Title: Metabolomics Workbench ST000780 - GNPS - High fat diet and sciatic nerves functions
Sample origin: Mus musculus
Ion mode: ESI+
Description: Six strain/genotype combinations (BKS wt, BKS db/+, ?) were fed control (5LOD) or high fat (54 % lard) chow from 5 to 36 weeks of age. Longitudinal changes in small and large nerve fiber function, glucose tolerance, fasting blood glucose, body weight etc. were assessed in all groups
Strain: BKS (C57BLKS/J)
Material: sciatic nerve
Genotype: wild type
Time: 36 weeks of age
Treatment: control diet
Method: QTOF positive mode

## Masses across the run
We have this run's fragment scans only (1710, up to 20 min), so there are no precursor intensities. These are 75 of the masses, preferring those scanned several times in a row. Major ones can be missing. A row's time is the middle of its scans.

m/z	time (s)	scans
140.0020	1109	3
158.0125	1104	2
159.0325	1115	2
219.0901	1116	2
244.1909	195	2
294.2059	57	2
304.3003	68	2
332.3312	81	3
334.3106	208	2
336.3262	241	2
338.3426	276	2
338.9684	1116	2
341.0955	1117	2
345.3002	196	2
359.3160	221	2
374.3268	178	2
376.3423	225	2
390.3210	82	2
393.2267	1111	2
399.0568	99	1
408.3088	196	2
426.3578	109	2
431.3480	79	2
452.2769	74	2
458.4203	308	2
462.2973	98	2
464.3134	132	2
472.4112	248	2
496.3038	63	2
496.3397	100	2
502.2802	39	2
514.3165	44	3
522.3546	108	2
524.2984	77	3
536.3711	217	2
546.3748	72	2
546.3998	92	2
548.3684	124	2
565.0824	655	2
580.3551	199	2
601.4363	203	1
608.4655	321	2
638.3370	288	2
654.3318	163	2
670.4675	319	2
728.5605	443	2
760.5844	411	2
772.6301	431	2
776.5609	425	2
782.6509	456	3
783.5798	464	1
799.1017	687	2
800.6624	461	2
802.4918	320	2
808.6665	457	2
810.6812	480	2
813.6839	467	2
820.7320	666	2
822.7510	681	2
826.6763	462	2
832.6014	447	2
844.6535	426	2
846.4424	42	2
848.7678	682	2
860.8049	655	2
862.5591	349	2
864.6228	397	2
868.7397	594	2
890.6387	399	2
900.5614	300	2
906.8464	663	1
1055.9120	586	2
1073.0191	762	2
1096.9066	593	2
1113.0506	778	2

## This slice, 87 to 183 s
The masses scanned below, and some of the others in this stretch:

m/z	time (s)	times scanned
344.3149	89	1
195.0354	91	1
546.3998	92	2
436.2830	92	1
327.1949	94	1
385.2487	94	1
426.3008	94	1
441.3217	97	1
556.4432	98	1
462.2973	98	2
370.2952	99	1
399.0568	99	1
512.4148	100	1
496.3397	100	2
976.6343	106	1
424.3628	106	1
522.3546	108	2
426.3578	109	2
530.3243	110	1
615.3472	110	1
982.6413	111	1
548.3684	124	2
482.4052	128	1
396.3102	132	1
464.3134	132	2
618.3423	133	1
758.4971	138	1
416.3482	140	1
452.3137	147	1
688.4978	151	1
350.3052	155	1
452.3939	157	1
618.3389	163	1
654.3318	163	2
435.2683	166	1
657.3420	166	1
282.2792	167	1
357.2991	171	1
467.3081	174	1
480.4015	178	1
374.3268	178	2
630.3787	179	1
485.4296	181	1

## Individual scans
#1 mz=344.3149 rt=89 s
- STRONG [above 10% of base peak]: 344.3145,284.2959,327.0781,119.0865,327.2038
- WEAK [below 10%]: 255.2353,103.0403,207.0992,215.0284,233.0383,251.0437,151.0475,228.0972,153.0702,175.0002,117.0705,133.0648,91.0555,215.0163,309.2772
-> Ion formula probably C20H42NO3+.
Annotated peaks:
344.3145 C20H42NO3+ precursor
284.2959 C18H38NO+ (C2H4O2 lost)
119.0865 C9H11+
103.0403 C4H7O3+

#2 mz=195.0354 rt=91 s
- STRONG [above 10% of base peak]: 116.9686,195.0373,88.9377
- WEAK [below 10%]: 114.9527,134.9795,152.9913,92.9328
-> Likely inorganic or metal-containing ion.

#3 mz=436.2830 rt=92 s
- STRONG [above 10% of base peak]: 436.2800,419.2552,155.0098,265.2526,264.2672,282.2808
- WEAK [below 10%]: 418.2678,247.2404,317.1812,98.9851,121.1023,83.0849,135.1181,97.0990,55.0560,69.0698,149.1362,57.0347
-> Likely the lipid LPE O-16:2 (C21H42NO6P, [M+H]+).
Annotated peaks:
436.2800 C21H43NO6P+ precursor
419.2552 C21H40O6P+ (NH3 lost)
282.2808 C18H36NO+ (C3H7O5P lost)
265.2526 C18H33O+ (C3H10NO5P lost)
264.2672 C18H34N+ (C3H9O6P lost)
155.0098 C3H8O5P+
121.1023 C9H13+
98.9851 H4O4P+

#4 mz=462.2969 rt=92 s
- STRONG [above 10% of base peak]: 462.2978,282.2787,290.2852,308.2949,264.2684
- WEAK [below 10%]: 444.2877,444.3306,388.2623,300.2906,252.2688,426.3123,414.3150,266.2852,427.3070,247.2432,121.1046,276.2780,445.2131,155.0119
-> Neutral losses: H2O to 444.2877. Ranked ion formulas (unconfirmed): C23H45NO6P+, score 0.50; C30H40NO3+, score 0.28; C25H40N3O5+, score 0.14. The first would be C23H44NO6P as [M+H]+. If C23H45NO6P+: peaks explained: 444.2877 C23H43NO5P+, 388.2623 C20H39NO4P+, 308.2949 C20H38NO+, 300.2906 C18H38NO2+, 290.2852 C20H36N+, 282.2787 C18H36NO+, 264.2684 C18H34N+, 252.2688 C17H34N+.

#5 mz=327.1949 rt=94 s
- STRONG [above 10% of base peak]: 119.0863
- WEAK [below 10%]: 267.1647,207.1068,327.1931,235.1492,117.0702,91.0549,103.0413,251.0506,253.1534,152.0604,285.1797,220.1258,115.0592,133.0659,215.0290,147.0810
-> Ion formula probably C21H27O3+.
Annotated peaks:
327.1931 C21H27O3+ precursor
235.1492 C18H19+ (C3H8O3 lost)
119.0863 C9H11+
117.0702 C9H9+
91.0549 C7H7+

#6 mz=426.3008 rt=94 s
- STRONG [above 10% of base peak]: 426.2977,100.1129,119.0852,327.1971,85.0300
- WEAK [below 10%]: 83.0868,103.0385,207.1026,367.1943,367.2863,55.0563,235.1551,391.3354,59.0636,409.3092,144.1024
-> Ion formula probably C27H40NO3+.
Annotated peaks:
426.2977 C27H40NO3+ precursor
327.1971 C21H27O3+ (C6H13N lost)
207.1026 C12H15O3+
119.0852 C9H11+
103.0385 C4H7O3+
100.1129 C6H14N+
83.0868 C6H11+

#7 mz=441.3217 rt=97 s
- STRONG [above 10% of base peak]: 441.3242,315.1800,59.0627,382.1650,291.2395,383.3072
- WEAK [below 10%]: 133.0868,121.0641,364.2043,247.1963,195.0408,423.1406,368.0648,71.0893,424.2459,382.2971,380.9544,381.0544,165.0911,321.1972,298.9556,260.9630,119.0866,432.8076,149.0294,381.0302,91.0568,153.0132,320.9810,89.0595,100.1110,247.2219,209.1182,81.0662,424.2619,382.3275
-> Ion formula probably C25H45O6+.

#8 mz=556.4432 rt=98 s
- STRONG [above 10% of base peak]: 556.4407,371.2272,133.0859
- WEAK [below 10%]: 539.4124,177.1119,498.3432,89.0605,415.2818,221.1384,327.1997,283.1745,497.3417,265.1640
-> Likely Octaethylene glycol monododecyl ether, CCCCCCCCCCCCOCCOCCOCCOCCOCCOCCOCCOCCO or a close isomer (C28H58O9, [M+NH4]+).
Annotated peaks:
556.4407 C28H62NO9+ precursor
371.2272 C16H35O9+ (C12H27N lost)
327.1997 C14H31O8+
221.1384 C10H21O5+
177.1119 C8H17O4+
133.0859 C6H13O3+
89.0605 C4H9O2+

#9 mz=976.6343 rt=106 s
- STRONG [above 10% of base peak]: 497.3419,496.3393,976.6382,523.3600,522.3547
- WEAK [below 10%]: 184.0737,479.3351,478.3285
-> Tentatively the lipid LPE 18:1 (C23H46NO7P, [2M+NH4]+). Another ion of the same compound would help confirm this.
Annotated peaks:
976.6382 C46H96N3O14P2+ precursor
184.0737 C5H15NO4P+

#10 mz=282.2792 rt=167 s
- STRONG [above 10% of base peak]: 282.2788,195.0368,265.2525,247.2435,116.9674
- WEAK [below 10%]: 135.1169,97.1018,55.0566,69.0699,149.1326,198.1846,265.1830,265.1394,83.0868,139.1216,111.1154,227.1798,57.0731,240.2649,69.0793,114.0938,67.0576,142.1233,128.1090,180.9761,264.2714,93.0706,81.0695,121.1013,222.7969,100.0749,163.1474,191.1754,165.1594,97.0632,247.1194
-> Composition C18H36NO+; not identified further.

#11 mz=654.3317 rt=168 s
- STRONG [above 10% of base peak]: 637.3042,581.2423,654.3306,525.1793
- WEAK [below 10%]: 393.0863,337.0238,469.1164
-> Ion formula probably C33H54NO8P2+.
Annotated peaks:
654.3306 C33H54NO8P2+ precursor
637.3042 C33H51O8P2+ (NH3 lost)
581.2423 C29H43O8P2+ (C4H11N lost)
525.1793 C25H35O8P2+ (C8H19N lost)
Chance of each structure for C33H50O8P2 [M+NH4]+:
CC(C)(C)c1ccc(OP2(=O)OCC3(CO2)COP(=O)(Oc2ccc(C(C)(C)C)cc2C(C)(C)C)OC3)c(C(C)(C)C)c1 0.38
not listed 0.62

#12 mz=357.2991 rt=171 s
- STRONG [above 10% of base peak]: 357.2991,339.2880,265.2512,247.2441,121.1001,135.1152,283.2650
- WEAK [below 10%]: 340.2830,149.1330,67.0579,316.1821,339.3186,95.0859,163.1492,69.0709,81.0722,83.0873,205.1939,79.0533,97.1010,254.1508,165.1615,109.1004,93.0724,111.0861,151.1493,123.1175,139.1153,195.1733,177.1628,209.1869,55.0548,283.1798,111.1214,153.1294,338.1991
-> Composition C21H41O4+; not identified further. Class: Glycerolipids. A better scan would help confirm this.
Annotated peaks:
357.2991 C21H41O4+ precursor
339.2880 C21H39O3+ (H2O lost)
283.2650 C18H35O2+ (C3H6O2 lost)
247.2441 C18H31+
163.1492 C12H19+
151.1493 C11H19+
149.1330 C11H17+
123.1175 C9H15+
109.1004 C8H13+
97.1010 C7H13+
95.0859 C7H11+
79.0533 C6H7+
69.0709 C5H9+

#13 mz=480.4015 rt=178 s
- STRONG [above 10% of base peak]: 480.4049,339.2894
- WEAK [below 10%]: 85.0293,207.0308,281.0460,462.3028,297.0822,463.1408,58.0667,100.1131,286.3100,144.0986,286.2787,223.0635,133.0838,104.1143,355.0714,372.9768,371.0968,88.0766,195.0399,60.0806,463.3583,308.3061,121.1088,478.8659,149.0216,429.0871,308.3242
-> Low-mass fragments fit 100.1131 C6H14N+, 85.0293 C4H5O2+. Ranked ion formulas (unconfirmed): C29H54NO4+, score 0.14.

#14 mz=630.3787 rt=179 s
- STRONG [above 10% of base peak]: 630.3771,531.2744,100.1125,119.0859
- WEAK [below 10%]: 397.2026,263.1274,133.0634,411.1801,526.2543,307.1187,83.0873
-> Low-mass fragments fit 119.0859 C9H11+, 100.1125 C6H14N+.

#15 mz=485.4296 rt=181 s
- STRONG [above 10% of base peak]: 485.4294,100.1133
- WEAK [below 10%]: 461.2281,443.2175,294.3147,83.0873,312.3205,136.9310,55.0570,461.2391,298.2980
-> Low-mass fragments fit 100.1133 C6H14N+. Ranked ion formulas (unconfirmed): C28H57N2O4+, score 0.27.

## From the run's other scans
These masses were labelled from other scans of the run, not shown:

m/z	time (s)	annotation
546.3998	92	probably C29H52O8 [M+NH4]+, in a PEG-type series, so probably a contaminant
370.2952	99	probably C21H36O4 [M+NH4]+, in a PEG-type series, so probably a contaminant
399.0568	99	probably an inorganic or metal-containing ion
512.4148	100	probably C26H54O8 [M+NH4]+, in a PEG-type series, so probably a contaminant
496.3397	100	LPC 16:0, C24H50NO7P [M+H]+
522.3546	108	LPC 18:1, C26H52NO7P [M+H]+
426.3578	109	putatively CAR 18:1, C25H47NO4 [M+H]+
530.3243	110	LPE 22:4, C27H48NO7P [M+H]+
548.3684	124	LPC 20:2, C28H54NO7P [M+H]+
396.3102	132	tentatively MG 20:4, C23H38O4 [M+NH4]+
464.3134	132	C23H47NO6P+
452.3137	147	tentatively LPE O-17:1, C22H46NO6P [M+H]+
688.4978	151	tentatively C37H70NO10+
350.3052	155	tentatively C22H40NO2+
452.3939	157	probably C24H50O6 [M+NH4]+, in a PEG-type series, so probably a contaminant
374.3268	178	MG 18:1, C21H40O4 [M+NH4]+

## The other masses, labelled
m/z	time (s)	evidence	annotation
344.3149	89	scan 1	tentatively C20H42NO3+
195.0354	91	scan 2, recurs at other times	probably an inorganic or metal-containing ion (perhaps background, or a peak's tail)
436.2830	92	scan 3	likely LPE O-16:2, C21H42NO6P [M+H]+
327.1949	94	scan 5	tentatively C21H27O3+
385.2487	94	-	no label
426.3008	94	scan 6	tentatively C27H40NO3+
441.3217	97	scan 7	tentatively C25H45O6+
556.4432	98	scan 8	likely Octaethylene glycol monododecyl ether or an isomer, C28H58O9 [M+NH4]+, usually a lab contaminant
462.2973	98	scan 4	no label
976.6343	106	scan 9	tentatively LPE 18:1, C23H46NO7P [2M+NH4]+
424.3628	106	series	probably a PEG-type polymer or detergent, one of a series 44.026 Da apart in neutral mass
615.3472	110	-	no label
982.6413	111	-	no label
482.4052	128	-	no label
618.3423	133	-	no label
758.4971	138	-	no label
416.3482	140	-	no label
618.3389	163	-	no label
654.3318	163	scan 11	tentatively C33H54NO8P2+
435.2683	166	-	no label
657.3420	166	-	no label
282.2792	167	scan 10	probably C18H36NO+
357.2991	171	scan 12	probably C21H41O4+
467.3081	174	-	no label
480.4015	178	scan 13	no label
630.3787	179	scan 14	no label
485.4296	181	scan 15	no label